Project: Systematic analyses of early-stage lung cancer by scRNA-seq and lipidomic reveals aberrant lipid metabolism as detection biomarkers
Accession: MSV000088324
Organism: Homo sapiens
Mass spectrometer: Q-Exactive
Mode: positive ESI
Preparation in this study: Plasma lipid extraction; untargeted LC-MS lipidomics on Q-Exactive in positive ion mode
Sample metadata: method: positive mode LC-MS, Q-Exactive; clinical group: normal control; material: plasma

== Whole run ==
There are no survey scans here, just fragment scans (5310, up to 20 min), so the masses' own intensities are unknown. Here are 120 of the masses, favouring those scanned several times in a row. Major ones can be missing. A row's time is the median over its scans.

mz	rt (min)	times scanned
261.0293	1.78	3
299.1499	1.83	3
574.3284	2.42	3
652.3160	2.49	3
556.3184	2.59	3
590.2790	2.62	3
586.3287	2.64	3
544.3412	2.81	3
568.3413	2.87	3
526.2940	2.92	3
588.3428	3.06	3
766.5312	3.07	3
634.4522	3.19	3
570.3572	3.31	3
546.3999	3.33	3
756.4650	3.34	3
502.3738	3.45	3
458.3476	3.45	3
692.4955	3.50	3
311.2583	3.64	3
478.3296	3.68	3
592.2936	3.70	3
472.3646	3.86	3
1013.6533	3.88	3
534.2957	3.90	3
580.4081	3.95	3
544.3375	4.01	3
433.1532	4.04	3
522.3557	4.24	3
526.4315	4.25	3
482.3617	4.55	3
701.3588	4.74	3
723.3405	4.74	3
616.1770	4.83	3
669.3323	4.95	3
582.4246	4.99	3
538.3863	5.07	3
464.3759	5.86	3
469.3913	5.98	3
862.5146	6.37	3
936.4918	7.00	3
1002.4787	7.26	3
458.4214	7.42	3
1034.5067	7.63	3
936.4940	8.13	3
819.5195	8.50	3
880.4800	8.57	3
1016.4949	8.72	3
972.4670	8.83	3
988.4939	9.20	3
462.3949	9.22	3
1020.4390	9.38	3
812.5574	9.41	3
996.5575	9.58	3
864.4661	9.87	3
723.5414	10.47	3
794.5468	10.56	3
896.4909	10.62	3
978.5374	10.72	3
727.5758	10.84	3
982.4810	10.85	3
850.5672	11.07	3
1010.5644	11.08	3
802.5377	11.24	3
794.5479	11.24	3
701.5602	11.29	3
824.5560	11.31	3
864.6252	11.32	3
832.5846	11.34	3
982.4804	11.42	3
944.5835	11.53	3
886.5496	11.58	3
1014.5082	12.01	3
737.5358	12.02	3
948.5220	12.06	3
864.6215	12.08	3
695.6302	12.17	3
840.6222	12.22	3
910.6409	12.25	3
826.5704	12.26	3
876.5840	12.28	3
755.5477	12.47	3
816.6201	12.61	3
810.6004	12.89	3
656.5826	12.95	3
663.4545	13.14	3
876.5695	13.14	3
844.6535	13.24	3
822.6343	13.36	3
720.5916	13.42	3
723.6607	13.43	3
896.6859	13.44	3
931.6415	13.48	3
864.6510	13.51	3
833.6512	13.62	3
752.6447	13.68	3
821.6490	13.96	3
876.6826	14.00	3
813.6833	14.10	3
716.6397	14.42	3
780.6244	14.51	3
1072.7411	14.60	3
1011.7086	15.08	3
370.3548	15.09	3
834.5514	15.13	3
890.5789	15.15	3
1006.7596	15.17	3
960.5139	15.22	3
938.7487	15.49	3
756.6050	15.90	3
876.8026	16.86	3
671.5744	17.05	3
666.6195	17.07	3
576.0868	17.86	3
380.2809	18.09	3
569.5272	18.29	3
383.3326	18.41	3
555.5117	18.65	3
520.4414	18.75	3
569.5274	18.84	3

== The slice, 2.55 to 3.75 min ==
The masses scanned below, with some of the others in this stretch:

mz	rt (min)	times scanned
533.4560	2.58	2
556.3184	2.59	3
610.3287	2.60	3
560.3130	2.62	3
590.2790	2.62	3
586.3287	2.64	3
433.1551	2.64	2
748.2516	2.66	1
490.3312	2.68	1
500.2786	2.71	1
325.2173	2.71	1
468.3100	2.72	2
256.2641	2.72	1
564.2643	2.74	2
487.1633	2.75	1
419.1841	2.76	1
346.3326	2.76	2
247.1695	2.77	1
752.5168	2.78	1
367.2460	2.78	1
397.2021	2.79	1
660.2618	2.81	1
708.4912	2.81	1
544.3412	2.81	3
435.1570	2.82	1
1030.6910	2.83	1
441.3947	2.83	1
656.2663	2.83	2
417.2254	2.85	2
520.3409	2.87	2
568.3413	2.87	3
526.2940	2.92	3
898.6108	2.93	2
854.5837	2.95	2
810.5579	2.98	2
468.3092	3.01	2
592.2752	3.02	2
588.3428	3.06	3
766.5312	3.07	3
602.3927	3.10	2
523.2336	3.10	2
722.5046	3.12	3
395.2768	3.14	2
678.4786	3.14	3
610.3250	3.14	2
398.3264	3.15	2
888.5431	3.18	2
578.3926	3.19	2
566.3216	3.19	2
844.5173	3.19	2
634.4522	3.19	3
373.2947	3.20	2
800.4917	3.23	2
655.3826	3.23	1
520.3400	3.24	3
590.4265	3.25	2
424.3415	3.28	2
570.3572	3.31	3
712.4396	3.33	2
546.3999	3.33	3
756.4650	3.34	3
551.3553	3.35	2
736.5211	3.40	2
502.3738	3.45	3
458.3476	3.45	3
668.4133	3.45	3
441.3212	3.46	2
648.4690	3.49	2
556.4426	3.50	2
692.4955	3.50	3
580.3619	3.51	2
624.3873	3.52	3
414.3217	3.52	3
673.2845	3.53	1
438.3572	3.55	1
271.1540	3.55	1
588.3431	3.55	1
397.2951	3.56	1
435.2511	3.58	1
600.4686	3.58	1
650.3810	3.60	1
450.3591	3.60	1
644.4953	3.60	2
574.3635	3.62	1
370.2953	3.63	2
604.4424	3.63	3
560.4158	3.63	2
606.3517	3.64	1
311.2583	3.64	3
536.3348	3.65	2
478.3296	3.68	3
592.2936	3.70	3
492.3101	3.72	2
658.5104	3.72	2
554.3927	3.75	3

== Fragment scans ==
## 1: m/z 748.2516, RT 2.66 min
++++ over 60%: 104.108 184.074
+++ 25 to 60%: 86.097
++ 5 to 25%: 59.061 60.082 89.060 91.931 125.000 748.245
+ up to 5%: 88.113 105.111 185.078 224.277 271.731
Small ions: 104.108 C5H14NO+, 89.060 C4H9O2+, 86.097 C5H12N+, 60.082 C3H10N+, 59.061 C2H7N2+. Often a marker: 104.108 (choline); isomers are possible.

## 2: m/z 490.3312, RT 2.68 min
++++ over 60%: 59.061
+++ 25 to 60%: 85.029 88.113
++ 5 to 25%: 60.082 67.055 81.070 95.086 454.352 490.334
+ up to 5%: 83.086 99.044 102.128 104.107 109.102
Small ions: 95.086 C7H11+, 88.113 C5H14N+, 85.029 C4H5O2+, 81.070 C6H9+, 67.055 C5H7+, 60.082 C3H10N+, 59.061 C2H7N2+. Often a marker: 85.029 (the acylcarnitine marker); isomers are possible.

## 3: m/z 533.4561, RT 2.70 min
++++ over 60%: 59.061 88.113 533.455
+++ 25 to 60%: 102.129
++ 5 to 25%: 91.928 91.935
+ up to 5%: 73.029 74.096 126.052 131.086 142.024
Composition C32H62NaO4+; not identified further. Another ion of the same compound would help confirm this. Some main peaks are unassigned, so the spectrum may be mixed.

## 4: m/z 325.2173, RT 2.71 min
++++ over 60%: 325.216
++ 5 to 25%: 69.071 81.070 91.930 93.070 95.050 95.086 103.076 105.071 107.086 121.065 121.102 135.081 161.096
Best ion formula, uncertain: C22H29O2+.
Assigned peaks: 69.071 C5H9+; 81.070 C6H9+; 93.070 C7H9+; 95.050 C6H7O+; 95.086 C7H11+; 103.076 C5H11O2+; 105.071 C8H9+; 107.086 C8H11+; 121.065 C8H9O+; 121.102 C9H13+; 135.081 C9H11O+; 161.096 C11H13O+; 325.216 C22H29O2+ precursor

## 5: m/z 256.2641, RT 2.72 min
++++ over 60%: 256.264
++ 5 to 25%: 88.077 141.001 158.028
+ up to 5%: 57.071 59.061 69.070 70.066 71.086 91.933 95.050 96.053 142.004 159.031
Ion C16H34NO+, likely [M+H]+ of C16H33NO; structure open.

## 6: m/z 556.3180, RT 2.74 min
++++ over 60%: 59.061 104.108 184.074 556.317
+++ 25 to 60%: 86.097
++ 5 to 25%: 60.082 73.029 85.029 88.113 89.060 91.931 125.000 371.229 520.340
Small ions: 104.108 C5H14NO+, 89.060 C4H9O2+, 88.113 C5H14N+, 86.097 C5H12N+, 85.029 C4H5O2+, 73.029 C3H5O2+, 60.082 C3H10N+, 59.061 C2H7N2+. Often a marker: 104.108 (choline); isomers are possible.

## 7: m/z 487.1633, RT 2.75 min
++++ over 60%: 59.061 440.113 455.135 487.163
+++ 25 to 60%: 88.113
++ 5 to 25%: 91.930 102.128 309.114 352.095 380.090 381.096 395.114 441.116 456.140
Small ions: 102.128 C6H16N+, 88.113 C5H14N+, 59.061 C2H7N2+.

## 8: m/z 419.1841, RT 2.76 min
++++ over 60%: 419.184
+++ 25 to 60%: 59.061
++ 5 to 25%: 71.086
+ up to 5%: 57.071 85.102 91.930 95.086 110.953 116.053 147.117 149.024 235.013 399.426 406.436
Best ion formula, uncertain: C24H28NaO5+. Another ion of the same compound would help confirm this.

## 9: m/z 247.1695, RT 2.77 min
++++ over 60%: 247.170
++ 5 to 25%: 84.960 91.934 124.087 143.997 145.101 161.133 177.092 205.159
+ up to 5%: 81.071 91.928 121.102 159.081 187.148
Composition C16H23O2+; not identified further.

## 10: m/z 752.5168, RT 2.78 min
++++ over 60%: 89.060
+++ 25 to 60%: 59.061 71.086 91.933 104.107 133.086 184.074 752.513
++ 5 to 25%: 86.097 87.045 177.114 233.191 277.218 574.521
Small ions: 104.107 C5H14NO+, 89.060 C4H9O2+, 87.045 C4H7O2+, 86.097 C5H12N+, 71.086 C5H11+, 59.061 C2H7N2+. Often a marker: 104.107 (choline), 89.060 (polyethylene glycol unit); isomers are possible.

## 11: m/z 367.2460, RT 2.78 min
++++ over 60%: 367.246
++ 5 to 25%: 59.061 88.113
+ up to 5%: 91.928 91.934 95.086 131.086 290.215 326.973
Best ion formula, uncertain: C19H36NaO5+. Another ion of the same compound would help confirm this.

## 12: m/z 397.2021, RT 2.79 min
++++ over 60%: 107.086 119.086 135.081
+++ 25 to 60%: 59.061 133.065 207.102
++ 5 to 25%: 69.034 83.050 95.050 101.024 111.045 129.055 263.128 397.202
Ion C24H29O5+, likely [M+H]+ of C24H28O5; structure open.
Assigned peaks: 69.034 C4H5O+; 83.050 C5H7O+; 95.050 C6H7O+; 101.024 C4H5O3+; 107.086 C8H11+; 111.045 C6H7O2+; 119.086 C9H11+; 129.055 C6H9O3+; 133.065 C9H9O+; 135.081 C9H11O+; 207.102 C12H15O3+; 263.128 C15H19O4+; 397.202 C24H29O5+ precursor

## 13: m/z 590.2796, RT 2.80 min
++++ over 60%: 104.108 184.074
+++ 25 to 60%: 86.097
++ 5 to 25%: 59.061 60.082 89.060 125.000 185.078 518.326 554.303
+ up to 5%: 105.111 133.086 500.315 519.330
Ranked ion formulas (unconfirmed): C32H45KN3O3S+ 0.54. The first would be C32H45N3O3S as [M+K]+. If C32H45KN3O3S+: assigned product ions: 125.000 C4H6KO2+, 104.108 C5H14NO+, 86.097 C5H12N+, 60.082 C3H10N+, 59.061 C2H7N2+.

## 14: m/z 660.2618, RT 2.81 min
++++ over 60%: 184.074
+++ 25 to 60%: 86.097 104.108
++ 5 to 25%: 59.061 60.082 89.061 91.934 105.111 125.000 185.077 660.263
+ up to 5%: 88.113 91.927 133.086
Small ions: 104.108 C5H14NO+, 89.061 C4H9O2+, 86.097 C5H12N+, 60.082 C3H10N+, 59.061 C2H7N2+. Often a marker: 104.108 (choline); isomers are possible.

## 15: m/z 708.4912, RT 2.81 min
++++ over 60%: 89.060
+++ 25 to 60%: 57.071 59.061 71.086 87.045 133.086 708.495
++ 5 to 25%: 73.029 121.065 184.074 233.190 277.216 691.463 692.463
Best ion formula, uncertain: C36H70NO12+.
Chance of each structure for C36H66O12 [M+NH4]+: Octoxynol-11, CC(C)(C)CC(C)(C)c1ccc(OCCOCCOCCOCCOCCOCCOCCOCCOCCOCCOCCO)cc1: 0.44; CCCCCCCCc1ccc(OCCOCCOCCOCCOCCOCCOCCOCCOCCOCCOCCO)cc1: 0.04; not listed: 0.52
Assigned peaks: 57.071 C4H9+; 71.086 C5H11+; 73.029 C3H5O2+; 87.045 C4H7O2+; 89.060 C4H9O2+; 121.065 C8H9O+; 133.086 C6H13O3+; 233.190 C16H25O+; 277.216 C18H29O2+; 691.463 C36H67O12+ loss of NH3; 692.463 C35H66NO12+ loss of CH4; 708.495 C36H70NO12+ precursor

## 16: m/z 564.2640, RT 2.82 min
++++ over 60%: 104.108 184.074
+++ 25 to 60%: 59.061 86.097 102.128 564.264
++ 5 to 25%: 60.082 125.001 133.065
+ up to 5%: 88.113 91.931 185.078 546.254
Small ions: 104.108 C5H14NO+, 102.128 C6H16N+, 86.097 C5H12N+, 60.082 C3H10N+, 59.061 C2H7N2+. Often a marker: 104.108 (choline); isomers are possible.

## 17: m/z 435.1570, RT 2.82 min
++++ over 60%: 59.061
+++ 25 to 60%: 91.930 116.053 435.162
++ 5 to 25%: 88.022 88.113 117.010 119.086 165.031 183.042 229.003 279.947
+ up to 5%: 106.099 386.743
Elutes with scan 12, and the two masses fit one molecule, C24H28O5, as [M+H]+ there and [M+K]+ here. So this ion is probably C24H28KO5+.

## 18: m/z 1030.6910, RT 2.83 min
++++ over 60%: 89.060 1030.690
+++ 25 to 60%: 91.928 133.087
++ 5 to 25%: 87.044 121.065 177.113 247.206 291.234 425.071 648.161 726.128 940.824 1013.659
Tentatively CCCCCCCCCc1ccc(OCCOCCOCCOCCOCCOCCOCCOCCOCCOCCOCCOCCOCCOCCOCCOCCOCCOCCO)cc1 (C51H96O19, [M+NH4]+).
Chance of each structure for C51H96O19 [M+NH4]+: CCCCCCCCCc1ccc(OCCOCCOCCOCCOCCOCCOCCOCCOCCOCCOCCOCCOCCOCCOCCOCCOCCOCCO)cc1: 0.66; not listed: 0.34
Assigned peaks: 87.044 C4H7O2+; 89.060 C4H9O2+; 121.065 C8H9O+; 133.087 C6H13O3+; 177.113 C8H17O4+; 247.206 C17H27O+; 291.234 C19H31O2+; 1030.690 C51H100NO19+ precursor

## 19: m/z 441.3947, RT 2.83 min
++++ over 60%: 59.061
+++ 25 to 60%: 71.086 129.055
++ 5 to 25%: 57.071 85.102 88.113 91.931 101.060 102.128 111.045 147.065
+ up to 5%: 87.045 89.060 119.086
Ion C27H53O4+, likely [M+H]+ of C27H52O4; structure open.
Chance of each structure for C27H52O4 [M+H]+: CCCCCCCCCCCCCOC(=O)CCCCC(=O)OCCCCCCCC (in silico): 0.14; not listed: 0.86
Assigned peaks: 57.071 C4H9+; 71.086 C5H11+; 85.102 C6H13+; 101.060 C5H9O2+; 111.045 C6H7O2+; 119.086 C9H11+; 129.055 C6H9O3+; 147.065 C6H11O4+

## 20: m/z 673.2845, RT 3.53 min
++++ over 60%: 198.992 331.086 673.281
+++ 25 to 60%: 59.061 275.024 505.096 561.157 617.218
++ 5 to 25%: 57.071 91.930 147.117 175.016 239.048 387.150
Small ions: 147.117 C11H15+, 59.061 C2H7N2+, 57.071 C4H9+.

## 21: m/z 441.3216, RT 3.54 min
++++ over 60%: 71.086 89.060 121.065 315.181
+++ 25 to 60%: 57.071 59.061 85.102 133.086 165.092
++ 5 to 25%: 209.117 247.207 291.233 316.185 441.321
Tentatively CCCCCCC(C)(C)c1ccc(OCCOCCOCCOCCOCCO)cc1 or a related isomer (C25H44O6, [M+H]+).
Chance of each structure for C25H44O6 [M+H]+: CCCCCCC(C)(C)c1ccc(OCCOCCOCCOCCOCCO)cc1: 0.19; CCCCCCCCCc1ccc(OCCOCCOCCOCCOCCO)cc1: 0.13; not listed: 0.68
Assigned peaks: 57.071 C4H9+; 71.086 C5H11+; 85.102 C6H13+; 121.065 C8H9O+; 165.092 C10H13O2+; 209.117 C12H17O3+; 247.207 C17H27O+; 291.233 C19H31O2+; 315.181 C16H27O6+; 441.321 C25H45O6+ precursor

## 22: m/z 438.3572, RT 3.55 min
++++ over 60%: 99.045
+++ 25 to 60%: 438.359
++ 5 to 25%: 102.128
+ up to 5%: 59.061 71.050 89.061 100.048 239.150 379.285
Tentatively CCCCCC=CCC=CCCCCCCCC(=O)OC(CC[N+](C)(C)C)CC(=O)O or a related isomer (C26H48NO4, [M]+).
Assigned peaks: 99.045 C5H7O2+; 102.128 C6H16N+; 438.359 C26H48NO4+ precursor

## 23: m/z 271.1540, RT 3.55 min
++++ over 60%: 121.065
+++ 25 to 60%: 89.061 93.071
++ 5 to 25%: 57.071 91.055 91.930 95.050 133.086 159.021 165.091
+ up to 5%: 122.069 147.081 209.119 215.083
[M+H]+ of C14H22O5, probably 2-[2-[2-(2-phenoxyethoxy)ethoxy]ethoxy]ethanol, OCCOCCOCCOCCOc1ccccc1.
Chance of each structure for C14H22O5 [M+H]+: 2-[2-[2-(2-phenoxyethoxy)ethoxy]ethoxy]ethanol, OCCOCCOCCOCCOc1ccccc1: 0.75; not listed: 0.25
Assigned peaks: 57.071 C4H9+; 89.061 C4H9O2+ (*CCOCCO); 91.055 C7H7+; 93.071 C7H9+; 95.050 C6H7O+ (*Oc1ccccc1); 121.065 C8H9O+ (*CCOc1ccccc1); 133.086 C6H13O3+ (*CCOCCOCCO); 165.091 C10H13O2+ (*CCOCCOc1ccccc1)

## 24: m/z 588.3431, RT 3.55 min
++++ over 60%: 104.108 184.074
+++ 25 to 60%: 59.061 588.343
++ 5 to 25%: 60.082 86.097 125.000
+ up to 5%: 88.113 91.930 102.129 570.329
Small ions: 104.108 C5H14NO+, 86.097 C5H12N+, 60.082 C3H10N+, 59.061 C2H7N2+. Often a marker: 104.108 (choline); isomers are possible. Ranked ion formulas (unconfirmed): C35H46N3O5+ 0.27.

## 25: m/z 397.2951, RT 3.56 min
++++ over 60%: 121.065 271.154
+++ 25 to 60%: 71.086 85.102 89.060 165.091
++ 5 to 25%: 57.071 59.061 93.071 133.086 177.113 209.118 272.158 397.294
Ion C23H41O5+, likely [M+H]+ of C23H40O5; structure open.
Chance of each structure for C23H40O5 [M+H]+: CCCCCCC(C)(C)c1ccc(OCCOCCOCCOCCO)cc1: 0.08; nonoxynol 4, CCCCCCCCCc1ccc(OCCOCCOCCOCCO)cc1: 0.07; not listed: 0.85
Assigned peaks: 57.071 C4H9+; 71.086 C5H11+; 85.102 C6H13+; 93.071 C7H9+; 121.065 C8H9O+; 165.091 C10H13O2+; 209.118 C12H17O3+; 271.154 C14H23O5+; 397.294 C23H41O5+ precursor

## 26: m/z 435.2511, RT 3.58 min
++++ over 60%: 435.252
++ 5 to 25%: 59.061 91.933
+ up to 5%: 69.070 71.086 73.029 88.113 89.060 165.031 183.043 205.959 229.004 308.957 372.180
Elutes with scan 25, and the two masses fit one molecule, C23H40O5, as [M+H]+ there and [M+K]+ here. Going by this scan only: Small ions: 89.060 C4H9O2+, 88.113 C5H14N+, 73.029 C3H5O2+, 71.086 C5H11+, 69.070 C5H9+, 59.061 C2H7N2+.

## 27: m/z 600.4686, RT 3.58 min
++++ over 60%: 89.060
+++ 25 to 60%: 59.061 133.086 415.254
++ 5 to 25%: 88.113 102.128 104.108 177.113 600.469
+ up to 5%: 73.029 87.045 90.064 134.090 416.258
Likely Polidocanol, CCCCCCCCCCCCOCCOCCOCCOCCOCCOCCOCCOCCOCCO or a close isomer (C30H62O10, [M+NH4]+).
Assigned peaks: 87.045 C4H7O2+; 89.060 C4H9O2+; 133.086 C6H13O3+; 177.113 C8H17O4+; 415.254 C18H39O10+; 600.469 C30H66NO10+ precursor

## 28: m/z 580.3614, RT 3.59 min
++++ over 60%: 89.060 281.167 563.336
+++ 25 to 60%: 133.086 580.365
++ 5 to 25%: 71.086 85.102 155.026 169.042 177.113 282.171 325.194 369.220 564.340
Best ion formula, uncertain: C29H55ClNO8+.
Chance of each structure for C29H51ClO8 [M+NH4]+: CCCCCCCCCc1ccc(OCCOCCOCCOCCOCCOCCOCCO)c(Cl)c1 (in silico): 0.18; not listed: 0.82
Assigned peaks: 71.086 C5H11+; 85.102 C6H13+; 155.026 C8H8ClO+; 169.042 C9H10ClO+; 281.167 C17H26ClO+; 563.336 C29H52ClO8+ loss of NH3; 580.365 C29H55ClNO8+ precursor

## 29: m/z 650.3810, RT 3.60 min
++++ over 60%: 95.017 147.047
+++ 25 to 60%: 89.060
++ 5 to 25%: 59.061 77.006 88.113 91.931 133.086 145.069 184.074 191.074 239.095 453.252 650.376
Small ions: 89.060 C4H9O2+, 88.113 C5H14N+, 59.061 C2H7N2+. Often a marker: 89.060 (polyethylene glycol unit); isomers are possible.

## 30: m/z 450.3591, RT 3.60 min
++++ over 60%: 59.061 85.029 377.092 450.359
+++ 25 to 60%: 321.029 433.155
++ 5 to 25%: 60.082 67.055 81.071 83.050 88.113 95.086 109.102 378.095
Composition C27H48NO4+; not identified further.

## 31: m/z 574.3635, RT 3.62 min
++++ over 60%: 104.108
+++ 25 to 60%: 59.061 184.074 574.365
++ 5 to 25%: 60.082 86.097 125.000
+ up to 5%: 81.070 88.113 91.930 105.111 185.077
Small ions: 104.108 C5H14NO+, 86.097 C5H12N+, 60.082 C3H10N+, 59.061 C2H7N2+. Often a marker: 104.108 (choline); isomers are possible.

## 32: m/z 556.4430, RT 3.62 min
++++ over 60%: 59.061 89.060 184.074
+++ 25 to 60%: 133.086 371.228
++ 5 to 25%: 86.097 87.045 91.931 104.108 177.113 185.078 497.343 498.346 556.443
Small ions: 104.108 C5H14NO+, 89.060 C4H9O2+, 87.045 C4H7O2+, 86.097 C5H12N+, 59.061 C2H7N2+. Often a marker: 89.060 (polyethylene glycol unit); isomers are possible.

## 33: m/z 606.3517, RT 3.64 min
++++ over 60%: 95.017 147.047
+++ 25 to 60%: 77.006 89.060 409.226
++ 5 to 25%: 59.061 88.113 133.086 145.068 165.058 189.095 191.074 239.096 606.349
Small ions: 89.060 C4H9O2+, 88.113 C5H14N+, 59.061 C2H7N2+. Often a marker: 89.060 (polyethylene glycol unit); isomers are possible.

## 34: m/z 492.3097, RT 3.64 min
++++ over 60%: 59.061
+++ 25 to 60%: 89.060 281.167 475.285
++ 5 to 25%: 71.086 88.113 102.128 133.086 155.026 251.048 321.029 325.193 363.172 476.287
Best ion formula, uncertain: C25H47ClNO6+.
Chance of each structure for C25H43ClO6 [M+NH4]+: CCCCCCCCCc1ccc(OCCOCCOCCOCCOCCO)c(Cl)c1 (in silico): 0.07; CCCCCCC(C)(C)c1ccc(OCCOCCOCCOCCOCCO)c(Cl)c1 (in silico): 0.05; not listed: 0.88
Assigned peaks: 71.086 C5H11+; 155.026 C8H8ClO+; 251.048 C13H12ClO3+; 475.285 C25H44ClO6+ loss of NH3

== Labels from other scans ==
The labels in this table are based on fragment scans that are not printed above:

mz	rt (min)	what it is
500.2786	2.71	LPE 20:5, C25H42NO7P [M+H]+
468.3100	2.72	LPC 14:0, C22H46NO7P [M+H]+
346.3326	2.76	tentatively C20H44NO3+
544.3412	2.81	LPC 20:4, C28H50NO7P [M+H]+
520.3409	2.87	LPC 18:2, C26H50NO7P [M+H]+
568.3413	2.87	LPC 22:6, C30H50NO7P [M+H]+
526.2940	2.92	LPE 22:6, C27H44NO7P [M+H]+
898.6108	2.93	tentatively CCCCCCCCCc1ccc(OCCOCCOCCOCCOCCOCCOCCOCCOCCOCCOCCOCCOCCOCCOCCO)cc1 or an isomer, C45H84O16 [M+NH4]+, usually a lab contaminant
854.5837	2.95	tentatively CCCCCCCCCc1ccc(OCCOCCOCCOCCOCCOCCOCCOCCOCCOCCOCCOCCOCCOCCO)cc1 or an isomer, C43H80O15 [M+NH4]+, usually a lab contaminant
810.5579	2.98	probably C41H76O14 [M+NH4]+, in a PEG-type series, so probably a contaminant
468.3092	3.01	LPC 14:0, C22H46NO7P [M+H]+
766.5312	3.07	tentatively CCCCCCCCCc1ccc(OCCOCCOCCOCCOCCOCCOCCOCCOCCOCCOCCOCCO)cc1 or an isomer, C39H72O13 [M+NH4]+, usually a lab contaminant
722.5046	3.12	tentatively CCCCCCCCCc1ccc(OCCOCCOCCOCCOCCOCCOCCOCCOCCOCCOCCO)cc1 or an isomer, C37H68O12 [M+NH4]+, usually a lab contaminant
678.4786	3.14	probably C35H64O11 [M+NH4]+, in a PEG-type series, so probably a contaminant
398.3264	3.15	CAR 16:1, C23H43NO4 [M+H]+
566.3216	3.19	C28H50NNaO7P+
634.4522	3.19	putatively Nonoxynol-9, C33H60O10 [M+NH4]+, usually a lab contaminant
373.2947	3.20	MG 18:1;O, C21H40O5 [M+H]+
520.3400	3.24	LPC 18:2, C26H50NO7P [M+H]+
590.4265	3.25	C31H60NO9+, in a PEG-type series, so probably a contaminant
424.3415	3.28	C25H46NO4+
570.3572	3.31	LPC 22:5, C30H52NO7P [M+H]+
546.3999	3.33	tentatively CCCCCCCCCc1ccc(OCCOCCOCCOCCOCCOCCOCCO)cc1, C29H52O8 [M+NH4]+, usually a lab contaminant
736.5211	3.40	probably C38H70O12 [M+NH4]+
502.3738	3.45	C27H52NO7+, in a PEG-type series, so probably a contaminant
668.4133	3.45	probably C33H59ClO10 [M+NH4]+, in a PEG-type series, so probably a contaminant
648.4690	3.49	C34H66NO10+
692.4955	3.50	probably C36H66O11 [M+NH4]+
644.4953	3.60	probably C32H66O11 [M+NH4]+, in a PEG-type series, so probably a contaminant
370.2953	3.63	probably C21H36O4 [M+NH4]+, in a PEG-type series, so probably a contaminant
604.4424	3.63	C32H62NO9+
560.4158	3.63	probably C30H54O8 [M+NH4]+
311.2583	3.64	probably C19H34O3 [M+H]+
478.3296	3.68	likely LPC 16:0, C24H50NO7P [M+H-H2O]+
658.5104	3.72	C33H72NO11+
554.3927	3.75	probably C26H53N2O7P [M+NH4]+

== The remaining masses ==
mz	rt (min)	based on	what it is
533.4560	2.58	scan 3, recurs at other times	probably C32H62NaO4+ (the spectrum may be mixed) (perhaps background, or a peak's tail)
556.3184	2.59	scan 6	unassigned
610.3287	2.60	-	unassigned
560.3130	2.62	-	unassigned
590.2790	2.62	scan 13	unassigned
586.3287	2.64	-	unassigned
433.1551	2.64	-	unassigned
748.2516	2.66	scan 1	unassigned
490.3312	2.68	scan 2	unassigned
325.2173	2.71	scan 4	tentatively C22H29O2+
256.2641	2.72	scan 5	probably C16H33NO [M+H]+
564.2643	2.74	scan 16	unassigned
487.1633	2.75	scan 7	unassigned
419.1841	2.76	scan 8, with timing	probably [M+Na]+ of the molecule that gives 397.2021 (C24H28O5)
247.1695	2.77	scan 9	probably C16H23O2+
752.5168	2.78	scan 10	unassigned
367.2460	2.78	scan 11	tentatively C19H36NaO5+
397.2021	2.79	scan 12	probably C24H28O5 [M+H]+
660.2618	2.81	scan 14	unassigned
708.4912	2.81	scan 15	tentatively C36H70NO12+
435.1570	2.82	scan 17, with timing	probably [M+K]+ of the molecule that gives 397.2021 (C24H28O5)
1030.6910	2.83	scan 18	tentatively CCCCCCCCCc1ccc(OCCOCCOCCOCCOCCOCCOCCOCCOCCOCCOCCOCCOCCOCCOCCOCCOCCOCCO)cc1, C51H96O19 [M+NH4]+, usually a lab contaminant
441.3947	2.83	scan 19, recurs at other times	probably C27H52O4 [M+H]+ (perhaps background, or a peak's tail)
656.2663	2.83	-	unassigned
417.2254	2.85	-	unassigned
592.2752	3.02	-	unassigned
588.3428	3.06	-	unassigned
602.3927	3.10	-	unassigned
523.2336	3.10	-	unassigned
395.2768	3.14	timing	probably [M+Na]+ of the molecule that gives 373.2947 (MG 18:1;O)
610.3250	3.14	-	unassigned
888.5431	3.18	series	probably an ethoxylated polymer, one of a series with steps of C2H4O
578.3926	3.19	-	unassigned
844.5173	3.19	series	probably an ethoxylated polymer, one of a series with steps of C2H4O
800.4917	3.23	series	probably an ethoxylated polymer, one of a series with steps of C2H4O
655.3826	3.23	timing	probably [M+K]+ of the molecule that gives 634.4522 (putatively Nonoxynol-9), usually a lab contaminant
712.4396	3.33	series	probably an ethoxylated polymer, one of a series with steps of C2H4O
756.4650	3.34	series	probably an ethoxylated polymer, one of a series with steps of C2H4O
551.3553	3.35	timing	probably [M+Na]+ of the molecule that gives 546.3999 (tentatively CCCCCCCCCc1ccc(OCCOCCOCCOCCOCCOCCOCCO)cc1), usually a lab contaminant
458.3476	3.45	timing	probably [M+NH4]+ of the molecule that gives 441.3212 (tentatively CCCCCCC(C)(C)c1ccc(OCCOCCOCCOCCOCCO)cc1 or an isomer), usually a lab contaminant
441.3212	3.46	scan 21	tentatively CCCCCCC(C)(C)c1ccc(OCCOCCOCCOCCOCCO)cc1 or an isomer, C25H44O6 [M+H]+, usually a lab contaminant
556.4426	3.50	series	probably an ethoxylated polymer, one of a series with steps of C2H4O
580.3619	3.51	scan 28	tentatively C29H55ClNO8+, in a PEG-type series, so probably a contaminant
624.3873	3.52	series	probably an ethoxylated polymer, one of a series with steps of C2H4O
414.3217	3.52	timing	probably [M+NH4]+ of the molecule that gives 397.2951 (C23H40O5)
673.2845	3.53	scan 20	unassigned
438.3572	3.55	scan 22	tentatively CCCCCC=CCC=CCCCCCCCC(=O)OC(CC[N+](C)(C)C)CC(=O)O or an isomer, C26H48NO4 [M]+
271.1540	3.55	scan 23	likely 2-[2-[2-(2-phenoxyethoxy)ethoxy]ethoxy]ethanol, C14H22O5 [M+H]+, usually a lab contaminant
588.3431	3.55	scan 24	unassigned
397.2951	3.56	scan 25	probably C23H40O5 [M+H]+
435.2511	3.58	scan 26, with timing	probably [M+K]+ of the molecule that gives 397.2951 (C23H40O5)
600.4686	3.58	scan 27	likely Polidocanol or an isomer, C30H62O10 [M+NH4]+, usually a lab contaminant
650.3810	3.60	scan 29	unassigned
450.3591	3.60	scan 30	probably C27H48NO4+
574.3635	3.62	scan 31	unassigned
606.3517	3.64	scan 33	unassigned
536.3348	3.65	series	probably an ethoxylated polymer, one of a series with steps of C2H4O
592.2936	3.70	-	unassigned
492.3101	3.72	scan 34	tentatively C25H47ClNO6+, in a PEG-type series, so probably a contaminant

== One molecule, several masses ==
- At 2.79 min, 3 masses probably come from one molecule, C24H28O5: 397.2021 [M+H]+, 419.1841 [M+Na]+ and 435.1570 [M+K]+.
- At 3.19 min, 2 masses probably come from one molecule, putatively Nonoxynol-9 (C33H60O10), usually a lab contaminant: 634.4522 [M+NH4]+ and 655.3826 [M+K]+.
- At 3.20 min, 2 masses probably come from one molecule, MG 18:1;O (C21H40O5): 373.2947 [M+H]+ and 395.2768 [M+Na]+.
- At 3.33 min, 2 masses probably come from one molecule, tentatively CCCCCCCCCc1ccc(OCCOCCOCCOCCOCCOCCOCCO)cc1 (C29H52O8), usually a lab contaminant: 546.3999 [M+NH4]+ and 551.3553 [M+Na]+.
- At 3.46 min, 2 masses probably come from one molecule, tentatively CCCCCCC(C)(C)c1ccc(OCCOCCOCCOCCOCCO)cc1 or an isomer (C25H44O6), usually a lab contaminant: 441.3212 [M+H]+ and 458.3476 [M+NH4]+.
- At 3.56 min, 3 masses probably come from one molecule, C23H40O5: 397.2951 [M+H]+, 414.3217 [M+NH4]+ and 435.2511 [M+K]+.